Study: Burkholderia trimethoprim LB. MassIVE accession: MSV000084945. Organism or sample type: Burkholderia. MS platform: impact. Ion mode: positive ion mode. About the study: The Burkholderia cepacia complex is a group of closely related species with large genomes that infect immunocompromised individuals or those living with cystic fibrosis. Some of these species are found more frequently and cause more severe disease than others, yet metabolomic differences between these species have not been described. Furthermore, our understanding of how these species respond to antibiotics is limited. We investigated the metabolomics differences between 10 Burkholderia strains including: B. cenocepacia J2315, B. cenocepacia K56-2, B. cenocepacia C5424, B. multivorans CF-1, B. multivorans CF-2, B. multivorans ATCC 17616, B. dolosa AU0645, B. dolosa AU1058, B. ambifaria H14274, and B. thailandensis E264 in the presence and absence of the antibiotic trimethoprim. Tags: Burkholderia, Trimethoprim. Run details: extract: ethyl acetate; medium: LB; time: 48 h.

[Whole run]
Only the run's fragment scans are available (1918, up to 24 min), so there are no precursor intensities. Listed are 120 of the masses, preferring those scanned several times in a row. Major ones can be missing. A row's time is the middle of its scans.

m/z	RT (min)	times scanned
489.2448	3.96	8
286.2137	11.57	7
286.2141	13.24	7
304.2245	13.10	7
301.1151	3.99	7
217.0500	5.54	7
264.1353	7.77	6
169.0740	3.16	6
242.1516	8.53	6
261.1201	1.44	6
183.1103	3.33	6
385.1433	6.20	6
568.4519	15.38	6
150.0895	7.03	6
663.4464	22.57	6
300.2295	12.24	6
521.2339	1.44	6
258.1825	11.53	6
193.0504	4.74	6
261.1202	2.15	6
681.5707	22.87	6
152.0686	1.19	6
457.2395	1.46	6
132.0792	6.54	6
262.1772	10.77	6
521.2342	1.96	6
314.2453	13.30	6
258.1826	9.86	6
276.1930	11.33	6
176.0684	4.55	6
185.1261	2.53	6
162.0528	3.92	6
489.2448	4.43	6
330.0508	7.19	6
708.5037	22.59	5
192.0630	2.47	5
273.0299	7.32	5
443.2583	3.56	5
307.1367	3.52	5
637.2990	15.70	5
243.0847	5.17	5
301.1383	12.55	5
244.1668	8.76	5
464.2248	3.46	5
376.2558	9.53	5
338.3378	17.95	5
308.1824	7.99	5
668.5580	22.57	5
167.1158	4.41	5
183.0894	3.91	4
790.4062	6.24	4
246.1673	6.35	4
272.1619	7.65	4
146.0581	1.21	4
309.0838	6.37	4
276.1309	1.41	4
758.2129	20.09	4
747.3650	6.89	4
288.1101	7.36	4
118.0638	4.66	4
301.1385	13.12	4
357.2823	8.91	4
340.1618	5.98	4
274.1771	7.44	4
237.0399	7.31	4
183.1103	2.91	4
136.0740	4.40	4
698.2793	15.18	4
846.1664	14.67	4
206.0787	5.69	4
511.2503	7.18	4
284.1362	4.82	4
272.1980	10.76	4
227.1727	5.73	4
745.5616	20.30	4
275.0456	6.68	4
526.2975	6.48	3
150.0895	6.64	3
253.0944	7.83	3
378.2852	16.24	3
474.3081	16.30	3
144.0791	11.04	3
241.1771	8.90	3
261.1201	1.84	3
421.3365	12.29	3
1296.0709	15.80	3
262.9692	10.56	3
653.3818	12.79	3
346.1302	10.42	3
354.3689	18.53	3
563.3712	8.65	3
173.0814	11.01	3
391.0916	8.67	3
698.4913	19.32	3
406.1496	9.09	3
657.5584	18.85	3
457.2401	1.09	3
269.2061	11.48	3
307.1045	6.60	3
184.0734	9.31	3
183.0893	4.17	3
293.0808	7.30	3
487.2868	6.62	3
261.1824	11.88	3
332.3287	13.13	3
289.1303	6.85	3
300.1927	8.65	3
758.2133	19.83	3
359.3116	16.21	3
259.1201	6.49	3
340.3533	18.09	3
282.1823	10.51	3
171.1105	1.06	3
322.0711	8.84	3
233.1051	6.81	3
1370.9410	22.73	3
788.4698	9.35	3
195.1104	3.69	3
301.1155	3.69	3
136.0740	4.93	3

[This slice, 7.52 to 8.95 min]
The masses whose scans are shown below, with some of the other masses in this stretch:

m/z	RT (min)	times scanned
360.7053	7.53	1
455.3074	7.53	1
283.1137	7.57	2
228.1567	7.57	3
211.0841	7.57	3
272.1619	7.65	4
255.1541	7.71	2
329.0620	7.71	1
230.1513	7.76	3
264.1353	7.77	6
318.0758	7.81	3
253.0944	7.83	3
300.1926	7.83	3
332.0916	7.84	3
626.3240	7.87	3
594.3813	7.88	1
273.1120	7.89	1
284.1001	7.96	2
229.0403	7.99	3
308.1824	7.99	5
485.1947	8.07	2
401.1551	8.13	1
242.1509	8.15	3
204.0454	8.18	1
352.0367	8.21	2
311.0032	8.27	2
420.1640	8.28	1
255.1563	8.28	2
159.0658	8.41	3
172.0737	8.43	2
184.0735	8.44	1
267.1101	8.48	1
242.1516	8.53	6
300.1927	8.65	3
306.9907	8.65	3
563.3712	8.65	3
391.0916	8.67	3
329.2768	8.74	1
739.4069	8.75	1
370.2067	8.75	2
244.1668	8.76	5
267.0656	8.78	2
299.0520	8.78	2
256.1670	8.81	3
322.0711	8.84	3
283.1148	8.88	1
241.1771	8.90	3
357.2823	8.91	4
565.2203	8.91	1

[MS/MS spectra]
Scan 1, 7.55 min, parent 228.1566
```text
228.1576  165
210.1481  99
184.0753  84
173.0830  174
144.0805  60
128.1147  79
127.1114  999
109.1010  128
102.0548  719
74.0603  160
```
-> Ion formula C12H22NO3+; adduct and structure open. Estimated probability 1.00. Likely class: Carboxylic acids and derivatives.
Assigned peaks:
- 74.0603: C3H8NO+
- 102.0548: C4H8NO2+
- 109.1010: C8H13+
- 127.1114: C8H15O+
- 144.0805: C10H10N+
- 210.1481: C12H20NO2+ (H2O lost)
- 228.1576: C12H22NO3+ (precursor)

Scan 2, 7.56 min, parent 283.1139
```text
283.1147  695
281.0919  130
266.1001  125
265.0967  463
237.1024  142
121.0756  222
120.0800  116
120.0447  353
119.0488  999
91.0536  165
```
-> Fragments with one fitting formula: 120.0800 C8H10N+, 91.0536 C7H7+.

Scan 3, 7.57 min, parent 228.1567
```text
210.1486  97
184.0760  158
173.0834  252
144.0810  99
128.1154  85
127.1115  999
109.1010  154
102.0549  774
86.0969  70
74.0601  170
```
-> Tentatively C8-homoserine lactone, CCCCCCCC(=O)NC1CCOC1=O (C12H21NO3, [M+H]+). Estimated probability 0.63. Likely class: Carboxylic acids and derivatives.
Candidates for C12H21NO3 [M+H]+, with the chance of each:
- C8-homoserine lactone, CCCCCCCC(=O)NC1CCOC1=O 0.63
- CCCCC(C)CC(=O)NC1CCOC1=O (in silico) 0.03
- other 0.34
Assigned peaks:
- 74.0601: C3H8NO+
- 86.0969: C5H12N+
- 102.0549: C4H8NO2+
- 109.1010: C8H13+
- 127.1115: C8H15O+
- 144.0810: C10H10N+
- 210.1486: C12H20NO2+ (H2O lost)

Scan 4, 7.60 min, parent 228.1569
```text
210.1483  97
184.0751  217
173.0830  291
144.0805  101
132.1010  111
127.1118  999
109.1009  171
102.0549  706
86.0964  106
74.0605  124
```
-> Tentatively C8-homoserine lactone, CCCCCCCC(=O)NC1CCOC1=O (C12H21NO3, [M+H]+). Estimated probability 0.62. Likely class: Carboxylic acids and derivatives.
Candidates for C12H21NO3 [M+H]+, with the chance of each:
- C8-homoserine lactone, CCCCCCCC(=O)NC1CCOC1=O 0.62
- CCCCC(C)CC(=O)NC1CCOC1=O (in silico) 0.03
- other 0.35
Assigned peaks:
- 74.0605: C3H8NO+
- 86.0964: C5H12N+
- 102.0549: C4H8NO2+
- 109.1009: C8H13+
- 127.1118: C8H15O+
- 132.1010: C6H14NO2+ (C6H8O lost)
- 144.0805: C10H10N+
- 210.1483: C12H20NO2+ (H2O lost)

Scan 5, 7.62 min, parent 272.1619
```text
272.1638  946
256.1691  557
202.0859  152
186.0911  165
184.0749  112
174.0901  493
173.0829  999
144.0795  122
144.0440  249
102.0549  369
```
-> C17H22NO2+; most likely C17H21NO2 as [M+H]+. No structure assigned. Estimated probability 0.83.
Candidates for C17H21NO2 [M+H]+, with the chance of each:
- HMHQ-N-oxide:db, CCCCC=CCc1c(C)c(O)c2ccccc2[n+]1[O-] 0.21
- CCCCC1OC1Cc1[nH]c2ccccc2c(=O)c1C (in silico) 0.07
- other 0.72
Assigned peaks:
- 102.0549: C4H8NO2+
- 144.0440: C9H6NO+
- 173.0829: C11H11NO+•
- 174.0901: C11H12NO+ (C6H10O lost)
- 184.0749: C12H10NO+ (C5H12O lost)
- 186.0911: C12H12NO+ (C5H10O lost)
- 202.0859: C12H12NO2+ (C5H10 lost)
- 272.1638: C17H22NO2+ (precursor)

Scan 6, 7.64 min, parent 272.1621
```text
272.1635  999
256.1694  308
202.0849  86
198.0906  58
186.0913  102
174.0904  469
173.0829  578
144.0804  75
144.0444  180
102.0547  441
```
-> C17H22NO2+; most likely C17H21NO2 as [M+H]+. No structure assigned. Estimated probability 0.83. Likely class: Quinolines and derivatives.
Candidates for C17H21NO2 [M+H]+, with the chance of each:
- HMHQ-N-oxide:db, CCCCC=CCc1c(C)c(O)c2ccccc2[n+]1[O-] 0.21
- CCCCC1OC1Cc1[nH]c2ccccc2c(=O)c1C (in silico) 0.07
- other 0.72
Assigned peaks:
- 102.0547: C4H8NO2+
- 144.0444: C9H6NO+
- 144.0804: C10H10N+
- 173.0829: C11H11NO+•
- 174.0904: C11H12NO+ (C6H10O lost)
- 186.0913: C12H12NO+ (C5H10O lost)
- 198.0906: C13H12NO+ (C4H10O lost)
- 272.1635: C17H22NO2+ (precursor)

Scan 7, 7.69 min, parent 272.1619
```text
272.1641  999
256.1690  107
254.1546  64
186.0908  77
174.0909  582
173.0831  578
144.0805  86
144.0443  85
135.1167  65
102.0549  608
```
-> C17H22NO2+; most likely C17H21NO2 as [M+H]+. No structure assigned. Estimated probability 0.81. Likely class: Quinolines and derivatives.
Candidates for C17H21NO2 [M+H]+, with the chance of each:
- HMHQ-N-oxide:db, CCCCC=CCc1c(C)c(O)c2ccccc2[n+]1[O-] 0.21
- CCCCC1OC1Cc1[nH]c2ccccc2c(=O)c1C (in silico) 0.07
- other 0.72
Assigned peaks:
- 102.0549: C4H8NO2+
- 135.1167: C10H15+
- 144.0443: C9H6NO+
- 144.0805: C10H10N+
- 173.0831: C11H11NO+•
- 174.0909: C11H12NO+ (C6H10O lost)
- 186.0908: C12H12NO+ (C5H10O lost)
- 272.1641: C17H22NO2+ (precursor)

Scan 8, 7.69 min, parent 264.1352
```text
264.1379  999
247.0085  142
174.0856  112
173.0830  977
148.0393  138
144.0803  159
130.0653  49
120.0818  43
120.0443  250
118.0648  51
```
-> Ion formula probably C18H18NO+. Estimated probability 0.54.
Candidates for C18H17NO [M+H]+, with the chance of each:
- 3-methyl-2-(2-phenylethyl)-1H-quinolin-4-one, Cc1c(CCc2ccccc2)[nH]c2ccccc2c1=O 0.30
- other 0.70
Assigned peaks:
- 118.0648: C8H8N+
- 120.0443: C7H6NO+
- 130.0653: C9H8N+
- 144.0803: C10H10N+
- 173.0830: C11H11NO+•
- 264.1379: C18H18NO+ (precursor)

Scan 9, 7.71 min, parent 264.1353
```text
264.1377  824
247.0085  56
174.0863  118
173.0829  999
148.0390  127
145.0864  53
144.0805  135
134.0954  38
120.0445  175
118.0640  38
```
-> Ion formula probably C18H18NO+. Estimated probability 0.54.
Candidates for C18H17NO [M+H]+, with the chance of each:
- 3-methyl-2-(2-phenylethyl)-1H-quinolin-4-one, Cc1c(CCc2ccccc2)[nH]c2ccccc2c1=O 0.30
- other 0.70
Assigned peaks:
- 120.0445: C7H6NO+
- 144.0805: C10H10N+
- 173.0829: C11H11NO+•
- 264.1377: C18H18NO+ (precursor)

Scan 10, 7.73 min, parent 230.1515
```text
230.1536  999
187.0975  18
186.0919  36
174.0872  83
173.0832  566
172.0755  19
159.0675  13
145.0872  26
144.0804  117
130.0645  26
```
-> Tentatively 3-Methyl-2-pentyl-1H-quinolin-4-one, CCCCCc1[nH]c2ccccc2c(=O)c1C (C15H19NO, [M+H]+). Estimated probability 0.62. Likely class: Quinolines and derivatives.
Candidates for C15H19NO [M+H]+, with the chance of each:
- 3-Methyl-2-pentyl-1H-quinolin-4-one, CCCCCc1[nH]c2ccccc2c(=O)c1C 0.62
- 1-Methyl-2-pentyl-4(1H)-quinolinone, CCCCCc1cc(=O)c2ccccc2n1C 0.04
- 2-methyl-3-pentyl-1H-quinolin-4-one, CCCCCc1c(C)[nH]c2ccccc2c1=O 0.04
- other 0.30
Assigned peaks:
- 130.0645: C9H8N+
- 144.0804: C10H10N+ (C5H10O lost)
- 173.0832: C11H11NO+•
- 186.0919: C12H12NO+ (C3H8 lost)
- 230.1536: C15H20NO+ (precursor)

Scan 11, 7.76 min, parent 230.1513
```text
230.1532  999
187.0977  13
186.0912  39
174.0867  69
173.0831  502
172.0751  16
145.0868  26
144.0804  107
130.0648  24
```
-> Tentatively 3-Methyl-2-pentyl-1H-quinolin-4-one, CCCCCc1[nH]c2ccccc2c(=O)c1C (C15H19NO, [M+H]+). Estimated probability 0.62.
Candidates for C15H19NO [M+H]+, with the chance of each:
- 3-Methyl-2-pentyl-1H-quinolin-4-one, CCCCCc1[nH]c2ccccc2c(=O)c1C 0.62
- 1-Methyl-2-pentyl-4(1H)-quinolinone, CCCCCc1cc(=O)c2ccccc2n1C 0.04
- 2-methyl-3-pentyl-1H-quinolin-4-one, CCCCCc1c(C)[nH]c2ccccc2c1=O 0.04
- other 0.30
Assigned peaks:
- 130.0648: C9H8N+
- 144.0804: C10H10N+ (C5H10O lost)
- 173.0831: C11H11NO+•
- 186.0912: C12H12NO+ (C3H8 lost)
- 230.1532: C15H20NO+ (precursor)

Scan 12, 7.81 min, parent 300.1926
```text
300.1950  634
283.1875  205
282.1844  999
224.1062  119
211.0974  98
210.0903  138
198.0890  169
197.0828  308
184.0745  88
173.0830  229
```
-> Ion formula probably C19H26NO2+. This ion alone may not settle the call. Estimated probability 0.51.
Assigned peaks:
- 173.0830: C11H11NO+•
- 197.0828: C13H11NO+•
- 282.1844: C19H24NO+ (H2O lost)
- 300.1950: C19H26NO2+ (precursor)

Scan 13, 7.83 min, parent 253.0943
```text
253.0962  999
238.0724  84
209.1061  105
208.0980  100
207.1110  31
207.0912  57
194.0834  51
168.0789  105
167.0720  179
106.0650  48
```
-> C15H13N2O2+; most likely C15H12N2O2 as [M+H]+. No structure assigned. Estimated probability 0.96.
Candidates for C15H12N2O2 [M+H]+, with the chance of each:
- 2-methyl-1-phenylbenzimidazole-5-carboxylic acid, Cc1nc2cc(C(=O)O)ccc2n1-c1ccccc1 0.46
- 4-(2-methylbenzimidazol-1-yl)benzoic acid, Cc1nc2ccccc2n1-c1ccc(C(=O)O)cc1 0.09
- other 0.45
Assigned peaks:
- 106.0650: C7H8N+
- 167.0720: C12H9N+•
- 194.0834: C13H10N2+•
- 207.0912: C14H11N2+ (CH2O2 lost)
- 209.1061: C14H13N2+ (CO2 lost)
- 238.0724: C14H10N2O2+•
- 253.0962: C15H13N2O2+ (precursor)

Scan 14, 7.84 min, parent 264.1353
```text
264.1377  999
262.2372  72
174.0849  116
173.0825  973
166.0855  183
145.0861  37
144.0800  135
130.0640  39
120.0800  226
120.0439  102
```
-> Fragments with one fitting formula: 144.0800 C10H10N+, 120.0800 C8H10N+.

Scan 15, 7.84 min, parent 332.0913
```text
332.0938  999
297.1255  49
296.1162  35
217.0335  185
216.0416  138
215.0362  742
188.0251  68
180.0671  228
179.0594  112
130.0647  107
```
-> C20H15ClN3+; most likely C20H14ClN3 as [M+H]+. No structure assigned. Estimated probability 0.95.
Candidates for C20H14ClN3 [M+H]+, with the chance of each:
- Clc1ccc2c(c1)[nH]c1c(Cc3c[nH]c4ccccc34)nccc12 (in silico) 0.09
- Clc1ccc2[nH]c3c(Cc4c[nH]c5ccccc45)nccc3c2c1 (in silico) 0.09
- 5-chloro-3-[4-(1H-indol-3-yl)-1H-pyrrol-3-yl]-1H-indole, Clc1ccc2[nH]cc(-c3c[nH]cc3-c3c[nH]c4ccccc34)c2c1 0.03
- other 0.79
Assigned peaks:
- 130.0647: C9H8N+
- 179.0594: C12H7N2+
- 180.0671: C12H8N2+•
- 188.0251: C11H7ClN+
- 215.0362: C12H8ClN2+
- 332.0938: C20H15ClN3+ (precursor)

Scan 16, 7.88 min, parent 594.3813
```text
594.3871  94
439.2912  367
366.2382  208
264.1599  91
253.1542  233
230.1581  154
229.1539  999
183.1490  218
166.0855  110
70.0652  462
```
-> C30H52N5O7+; most likely C30H51N5O7 as [M+H]+. No structure assigned. Estimated probability 0.87.
Assigned peaks:
- 70.0652: C4H8N+
- 166.0855: C9H12NO2+
- 183.1490: C10H19N2O+
- 229.1539: C11H21N2O3+
- 253.1542: C13H21N2O3+
- 264.1599: C15H22NO3+
- 366.2382: C19H32N3O4+
- 439.2912: C22H39N4O5+
- 594.3871: C30H52N5O7+ (precursor)

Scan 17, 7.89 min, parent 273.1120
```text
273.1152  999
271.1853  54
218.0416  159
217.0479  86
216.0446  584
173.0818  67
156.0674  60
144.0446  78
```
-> Fragments with one fitting formula: 173.0818 C9H9N4+. Candidate ion formulas, none certain: C16H18ClN2+ 0.15.

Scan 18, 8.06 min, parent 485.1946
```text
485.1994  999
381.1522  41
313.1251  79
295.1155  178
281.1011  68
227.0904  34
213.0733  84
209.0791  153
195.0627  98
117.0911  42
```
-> C21H34NaO11+; most likely C21H34O11 as [M+Na]+. No structure assigned. Estimated probability 0.97.
Candidates for C21H34O11 [M+Na]+, with the chance of each:
- COC(=O)CC(C)OC(=O)CC(C)OC(=O)CC(C)OC(=O)CC(C)OC(=O)CC(C)O (in silico) 0.20
- other 0.80
Assigned peaks:
- 117.0911: C6H13O2+
- 195.0627: C8H12NaO4+
- 209.0791: C9H14NaO4+
- 213.0733: C8H14NaO5+
- 227.0904: C11H15O5+
- 281.1011: C14H17O6+
- 295.1155: C13H20NaO6+
- 313.1251: C13H22NaO7+
- 381.1522: C17H26NaO8+
- 485.1994: C21H34NaO11+ (precursor)

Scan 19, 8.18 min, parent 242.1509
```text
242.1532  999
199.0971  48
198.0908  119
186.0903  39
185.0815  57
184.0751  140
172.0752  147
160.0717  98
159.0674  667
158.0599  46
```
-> Ion formula C16H20NO+; adduct and structure open. Estimated probability 1.00. Likely class: Quinolines and derivatives.
Assigned peaks:
- 158.0599: C10H8NO+ (C6H12 lost)
- 159.0674: C10H9NO+•
- 172.0752: C11H10NO+ (C5H10 lost)
- 184.0751: C12H10NO+ (C4H10 lost)
- 186.0903: C12H12NO+ (C4H8 lost)
- 198.0908: C13H12NO+ (C3H8 lost)
- 242.1532: C16H20NO+ (precursor)

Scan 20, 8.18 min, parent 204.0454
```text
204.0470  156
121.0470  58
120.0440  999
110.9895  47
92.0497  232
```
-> Ion formula C11H10NOS+; adduct and structure open. Estimated probability 1.00. Likely class: Benzene and substituted derivatives.
Assigned peaks:
- 92.0497: C6H6N+
- 110.9895: C5H3OS+ (C6H7N lost)
- 120.0440: C7H6NO+ (C4H4S lost)
- 204.0470: C11H10NOS+ (precursor)

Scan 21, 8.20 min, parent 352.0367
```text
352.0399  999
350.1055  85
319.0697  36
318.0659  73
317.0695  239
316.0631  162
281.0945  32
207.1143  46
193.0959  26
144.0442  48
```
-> C19H12Cl2N3+; most likely C19H11Cl2N3 as [M+H]+. No structure assigned.

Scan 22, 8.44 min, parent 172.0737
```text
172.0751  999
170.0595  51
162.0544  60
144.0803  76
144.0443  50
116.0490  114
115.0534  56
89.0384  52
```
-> Ion formula C11H10NO+; adduct and structure open. Estimated probability 0.99.
Assigned peaks:
- 89.0384: C7H5+ (C4H5NO lost)
- 115.0534: C9H7+ (C2H3NO lost)
- 116.0490: C8H6N+ (C3H4O lost)
- 144.0443: C9H6NO+ (C2H4 lost)
- 144.0803: C10H10N+ (CO lost)
- 172.0751: C11H10NO+ (precursor)

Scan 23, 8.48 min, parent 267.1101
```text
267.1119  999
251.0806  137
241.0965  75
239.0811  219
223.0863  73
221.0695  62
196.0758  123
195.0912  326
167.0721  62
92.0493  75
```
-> C16H15N2O2+; most likely C16H14N2O2 as [M+H]+. No structure assigned. Estimated probability 0.83.
Assigned peaks:
- 92.0493: C6H6N+
- 167.0721: C12H9N+•
- 195.0912: C13H11N2+ (C3H4O2 lost)
- 196.0758: C13H10NO+ (C3H5NO lost)
- 223.0863: C14H11N2O+ (C2H4O lost)
- 239.0811: C14H11N2O2+ (C2H4 lost)
- 241.0965: C14H13N2O2+ (C2H2 lost)
- 251.0806: C15H11N2O2+ (CH4 lost)
- 267.1119: C16H15N2O2+ (precursor)

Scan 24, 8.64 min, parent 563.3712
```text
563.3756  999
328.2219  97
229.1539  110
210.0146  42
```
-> Ion formula C27H56NaO10+; adduct and structure open. This ion alone may not settle the call.

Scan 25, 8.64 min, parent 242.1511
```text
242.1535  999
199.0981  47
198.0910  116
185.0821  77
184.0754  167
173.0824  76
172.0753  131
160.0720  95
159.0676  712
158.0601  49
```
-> Ion formula C16H20NO+; adduct and structure open. Estimated probability 1.00.
Assigned peaks:
- 158.0601: C10H8NO+ (C6H12 lost)
- 159.0676: C10H9NO+•
- 172.0753: C11H10NO+ (C5H10 lost)
- 173.0824: C11H11NO+•
- 184.0754: C12H10NO+ (C4H10 lost)
- 198.0910: C13H12NO+ (C3H8 lost)
- 242.1535: C16H20NO+ (precursor)

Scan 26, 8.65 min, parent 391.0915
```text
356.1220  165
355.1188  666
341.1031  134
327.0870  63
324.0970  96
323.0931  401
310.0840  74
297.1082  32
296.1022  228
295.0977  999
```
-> Mass differences fit HCl to 355.1188. Candidate ion formulas, none certain: C21H16ClN4O2+ 0.26.

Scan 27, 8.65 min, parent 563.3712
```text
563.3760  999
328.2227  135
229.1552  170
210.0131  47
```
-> Tentatively PPG (9), CC(O)COC(C)COC(C)COC(C)COC(C)COC(C)COC(C)COC(C)COC(C)CO (C27H56O10, [M+Na]+). Estimated probability 0.62. Likely class: Organooxygen compounds. This ion alone may not settle the call.

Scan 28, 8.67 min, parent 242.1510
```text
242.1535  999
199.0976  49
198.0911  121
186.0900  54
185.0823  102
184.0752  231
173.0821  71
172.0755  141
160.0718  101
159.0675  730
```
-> Candidate ion formulas, none certain: C16H20NO+ 0.56. The first would be C16H19NO as [M+H]+. Assuming C16H20NO+: fragment formulas: 198.0911 C13H12NO+, 184.0752 C12H10NO+, 172.0755 C11H10NO+.

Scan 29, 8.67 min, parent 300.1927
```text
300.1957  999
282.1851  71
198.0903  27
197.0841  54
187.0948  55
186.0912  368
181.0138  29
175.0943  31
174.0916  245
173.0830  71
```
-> C19H26NO2+; most likely C19H25NO2 as [M+H]+. No structure assigned. Estimated probability 0.96. Likely class: Quinolines and derivatives.
Candidates for C19H25NO2 [M+H]+, with the chance of each:
- 1-hydroxy-3-methyl-2-[(E)-non-2-enyl]quinolin-4-one, CCCCCCC=CCc1c(C)c(=O)c2ccccc2n1O 0.16
- 1-methyl-2-(8-oxononyl)quinolin-4-one, CC(=O)CCCCCCCc1cc(=O)c2ccccc2n1C 0.03
- CCCCCCC1OC1Cc1[nH]c2ccccc2c(=O)c1C (in silico) 0.03
- other 0.78
Assigned peaks:
- 173.0830: C11H11NO+•
- 174.0916: C11H12NO+
- 186.0912: C12H12NO+
- 197.0841: C13H11NO+•
- 198.0903: C13H12NO+
- 282.1851: C19H24NO+ (H2O lost)
- 300.1957: C19H26NO2+ (precursor)

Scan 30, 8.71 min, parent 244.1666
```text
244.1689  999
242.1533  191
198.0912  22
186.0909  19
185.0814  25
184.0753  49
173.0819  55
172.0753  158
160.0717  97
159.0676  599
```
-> Best structure, with high confidence: HHQ, CCCCCCCc1cc(=O)c2ccccc2[nH]1 (C16H21NO, [M+H]+). Estimated probability 0.97. Likely class: Quinolines and derivatives.
Candidates for C16H21NO [M+H]+, with the chance of each:
- HHQ, CCCCCCCc1cc(=O)c2ccccc2[nH]1 0.97
- other 0.03
Assigned peaks:
- 159.0676: C10H9NO+•
- 172.0753: C11H10NO+ from *CCc1cc(=O)c2ccccc2[nH]1
- 244.1689: C16H22NO+ (precursor)

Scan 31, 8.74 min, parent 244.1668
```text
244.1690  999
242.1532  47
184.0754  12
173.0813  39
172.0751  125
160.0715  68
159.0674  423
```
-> Best structure, with high confidence: HHQ, CCCCCCCc1cc(=O)c2ccccc2[nH]1 (C16H21NO, [M+H]+). Estimated probability 0.99. Likely class: Quinolines and derivatives.
Candidates for C16H21NO [M+H]+, with the chance of each:
- HHQ, CCCCCCCc1cc(=O)c2ccccc2[nH]1 0.99
- other 0.01
Assigned peaks:
- 159.0674: C10H9NO+•
- 172.0751: C11H10NO+ from *CCc1cc(=O)c2ccccc2[nH]1
- 244.1690: C16H22NO+ (precursor)

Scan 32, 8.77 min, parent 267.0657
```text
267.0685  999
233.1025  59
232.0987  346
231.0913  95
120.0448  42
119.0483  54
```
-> C16H12ClN2+; most likely C16H11ClN2 as [M+H]+. No structure assigned. Estimated probability 0.78.
Assigned peaks:
- 231.0913: C16H11N2+ (HCl lost)
- 232.0987: C16H12N2+•
- 267.0685: C16H12ClN2+ (precursor)

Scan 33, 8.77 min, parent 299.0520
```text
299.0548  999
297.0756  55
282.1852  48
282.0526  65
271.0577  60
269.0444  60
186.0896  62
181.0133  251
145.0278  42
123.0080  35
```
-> C16H11O6+; most likely C16H10O6 as [M+H]+. No structure assigned. Estimated probability 0.91.
Candidates for C16H10O6 [M+H]+, with the chance of each:
- Irilone, O=c1c(-c2ccc(O)cc2)coc2cc3c(c(O)c12)OCO3 0.09
- O=c1cc(-c2ccccc2O)oc2cc3c(c(O)c12)OCO3 (in silico) 0.09
- 8,9-dihydroxy-7-phenyl-[1,3]dioxolo[4,5-g]chromen-6-one, O=c1oc2cc3c(c(O)c2c(O)c1-c1ccccc1)OCO3 0.08
- Irisone B, O=c1c(-c2ccccc2O)coc2cc3c(c(O)c12)OCO3 0.04
- Kanzakiflavone 2, O=c1cc(-c2ccc(O)cc2)oc2cc3c(c(O)c12)OCO3 0.04
- other 0.66
Assigned peaks:
- 145.0278: C9H5O2+
- 181.0133: C8H5O5+
- 269.0444: C15H9O5+ (CH2O lost)
- 282.0526: C16H10O5+•
- 299.0548: C16H11O6+ (precursor)

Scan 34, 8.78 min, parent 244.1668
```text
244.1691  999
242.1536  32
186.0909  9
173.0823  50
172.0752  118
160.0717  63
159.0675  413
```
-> Best structure, with high confidence: HHQ, CCCCCCCc1cc(=O)c2ccccc2[nH]1 (C16H21NO, [M+H]+). Estimated probability 1.00. Likely class: Quinolines and derivatives.
Candidates for C16H21NO [M+H]+, with the chance of each:
- HHQ, CCCCCCCc1cc(=O)c2ccccc2[nH]1 1.00
- other 0.00
Assigned peaks:
- 159.0675: C10H9NO+•
- 172.0752: C11H10NO+ from *CCc1cc(=O)c2ccccc2[nH]1
- 173.0823: C11H11NO+•
- 244.1691: C16H22NO+ (precursor)

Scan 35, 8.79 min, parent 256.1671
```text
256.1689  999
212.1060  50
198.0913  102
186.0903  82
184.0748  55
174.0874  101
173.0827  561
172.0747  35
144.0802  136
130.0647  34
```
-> Ion formula C17H22NO+; adduct and structure open. Estimated probability 1.00. Likely class: Quinolines and derivatives.
Assigned peaks:
- 130.0647: C9H8N+
- 144.0802: C10H10N+
- 172.0747: C11H10NO+ (C6H12 lost)
- 173.0827: C11H11NO+•
- 184.0748: C12H10NO+ (C5H12 lost)
- 186.0903: C12H12NO+ (C5H10 lost)
- 198.0913: C13H12NO+ (C4H10 lost)
- 212.1060: C14H14NO+ (C3H8 lost)
- 256.1689: C17H22NO+ (precursor)

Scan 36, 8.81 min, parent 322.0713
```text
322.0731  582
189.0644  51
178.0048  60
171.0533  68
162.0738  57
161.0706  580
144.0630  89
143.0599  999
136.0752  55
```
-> C18H13ClN3O+; most likely C18H12ClN3O as [M+H]+. No structure assigned. Estimated probability 0.94.
Assigned peaks:
- 143.0599: C9H7N2+
- 161.0706: C9H9N2O+
- 178.0048: C9H5ClNO+
- 322.0731: C18H13ClN3O+ (precursor)

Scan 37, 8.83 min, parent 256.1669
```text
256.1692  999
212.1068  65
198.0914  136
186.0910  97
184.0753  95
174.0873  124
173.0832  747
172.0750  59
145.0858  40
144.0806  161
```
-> Ion formula C17H22NO+; adduct and structure open. Estimated probability 1.00. Likely class: Quinolines and derivatives.
Assigned peaks:
- 144.0806: C10H10N+
- 172.0750: C11H10NO+ (C6H12 lost)
- 173.0832: C11H11NO+•
- 184.0753: C12H10NO+ (C5H12 lost)
- 186.0910: C12H12NO+ (C5H10 lost)
- 198.0914: C13H12NO+ (C4H10 lost)
- 212.1068: C14H14NO+ (C3H8 lost)
- 256.1692: C17H22NO+ (precursor)

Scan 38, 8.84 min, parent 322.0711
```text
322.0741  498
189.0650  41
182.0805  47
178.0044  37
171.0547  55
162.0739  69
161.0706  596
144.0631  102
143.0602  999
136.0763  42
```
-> C18H13ClN3O+; most likely C18H12ClN3O as [M+H]+. No structure assigned. Estimated probability 0.94.
Assigned peaks:
- 143.0602: C9H7N2+
- 161.0706: C9H9N2O+
- 171.0547: C10H7N2O+
- 322.0741: C18H13ClN3O+ (precursor)

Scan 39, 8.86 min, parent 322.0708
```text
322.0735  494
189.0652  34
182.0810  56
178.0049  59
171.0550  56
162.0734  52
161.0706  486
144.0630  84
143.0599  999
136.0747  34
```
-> C18H13ClN3O+; most likely C18H12ClN3O as [M+H]+. No structure assigned. Estimated probability 0.94.
Assigned peaks:
- 143.0599: C9H7N2+
- 161.0706: C9H9N2O+
- 171.0550: C10H7N2O+
- 178.0049: C9H5ClNO+
- 322.0735: C18H13ClN3O+ (precursor)

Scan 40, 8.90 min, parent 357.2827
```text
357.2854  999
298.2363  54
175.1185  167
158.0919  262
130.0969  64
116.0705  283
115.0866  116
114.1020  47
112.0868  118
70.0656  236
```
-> [M+H]+, C18H36N4O3, CCCCCCCCCCCC(=O)NC(CCCN=C(N)N)C(=O)O, Arg-C12:0 [level 2] Chain isomers are possible.
Assigned peaks:
- 70.0656: C4H8N+
- 112.0868: C5H10N3+
- 114.1020: C5H12N3+
- 115.0866: C5H11N2O+
- 116.0705: C5H10NO2+
- 130.0969: C5H12N3O+
- 158.0919: C6H12N3O2+
- 175.1185: C6H15N4O2+
- 298.2363: C17H32NO3+ (CH5N3 lost)
- 357.2854: C18H37N4O3+ (precursor)

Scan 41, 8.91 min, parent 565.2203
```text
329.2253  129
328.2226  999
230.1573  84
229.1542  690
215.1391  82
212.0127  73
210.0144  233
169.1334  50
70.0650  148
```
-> Fragments with one fitting formula: 70.0650 C4H8N+.

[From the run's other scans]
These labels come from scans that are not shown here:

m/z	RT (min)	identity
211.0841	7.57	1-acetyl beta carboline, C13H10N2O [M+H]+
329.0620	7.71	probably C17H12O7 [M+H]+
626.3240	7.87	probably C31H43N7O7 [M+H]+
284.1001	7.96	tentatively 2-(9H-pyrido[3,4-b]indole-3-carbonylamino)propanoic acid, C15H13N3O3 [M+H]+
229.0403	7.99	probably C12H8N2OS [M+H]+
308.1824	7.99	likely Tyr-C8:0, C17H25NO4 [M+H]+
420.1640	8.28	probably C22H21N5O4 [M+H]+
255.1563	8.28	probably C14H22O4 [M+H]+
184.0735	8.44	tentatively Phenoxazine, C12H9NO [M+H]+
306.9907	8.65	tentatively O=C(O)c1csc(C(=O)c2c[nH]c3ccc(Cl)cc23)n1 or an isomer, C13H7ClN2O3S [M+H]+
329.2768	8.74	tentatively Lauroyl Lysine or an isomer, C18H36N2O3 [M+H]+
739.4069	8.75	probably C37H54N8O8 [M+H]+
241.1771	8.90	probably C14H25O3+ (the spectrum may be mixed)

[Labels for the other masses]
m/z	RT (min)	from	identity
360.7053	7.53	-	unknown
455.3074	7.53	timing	probably [2M+H]+ of the molecule that gives 228.1567 (tentatively C8-homoserine lactone)
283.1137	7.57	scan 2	unknown
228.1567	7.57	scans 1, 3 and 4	tentatively C8-homoserine lactone, C12H21NO3 [M+H]+
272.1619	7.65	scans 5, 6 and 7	probably C17H21NO2 [M+H]+
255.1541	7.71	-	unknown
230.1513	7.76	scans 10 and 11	tentatively 3-Methyl-2-pentyl-1H-quinolin-4-one, C15H19NO [M+H]+
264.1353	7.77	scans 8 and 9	tentatively C18H18NO+
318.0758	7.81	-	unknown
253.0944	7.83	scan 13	probably C15H12N2O2 [M+H]+
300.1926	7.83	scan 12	tentatively C19H26NO2+
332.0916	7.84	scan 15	probably C20H14ClN3 [M+H]+
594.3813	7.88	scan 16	probably C30H51N5O7 [M+H]+
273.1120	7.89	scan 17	unknown
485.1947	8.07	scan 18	probably C21H34O11 [M+Na]+
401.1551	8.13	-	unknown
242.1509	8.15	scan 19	C16H20NO+
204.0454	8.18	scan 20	C11H10NOS+
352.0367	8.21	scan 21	probably C19H11Cl2N3 [M+H]+
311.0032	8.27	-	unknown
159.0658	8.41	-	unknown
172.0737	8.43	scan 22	C11H10NO+
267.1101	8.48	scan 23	probably C16H14N2O2 [M+H]+
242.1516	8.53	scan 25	C16H20NO+
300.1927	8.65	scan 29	probably C19H25NO2 [M+H]+
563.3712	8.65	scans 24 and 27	tentatively PPG (9), C27H56O10 [M+Na]+, usually a lab contaminant
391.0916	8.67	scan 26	unknown
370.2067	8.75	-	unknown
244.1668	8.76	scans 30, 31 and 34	HHQ, C16H21NO [M+H]+
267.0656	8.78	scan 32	probably C16H11ClN2 [M+H]+
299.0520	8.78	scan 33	probably C16H10O6 [M+H]+
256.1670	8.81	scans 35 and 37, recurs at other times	C17H22NO+ (perhaps background, or a peak's tail)
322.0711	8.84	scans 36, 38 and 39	probably C18H12ClN3O [M+H]+
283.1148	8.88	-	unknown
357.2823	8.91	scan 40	putatively Arg-C12:0 or an isomer, C18H36N4O3 [M+H]+
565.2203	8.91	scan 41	unknown

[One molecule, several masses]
- At 7.57 min, 2 masses probably come from one molecule, tentatively C8-homoserine lactone (C12H21NO3): 228.1567 [M+H]+ and 455.3074 [2M+H]+.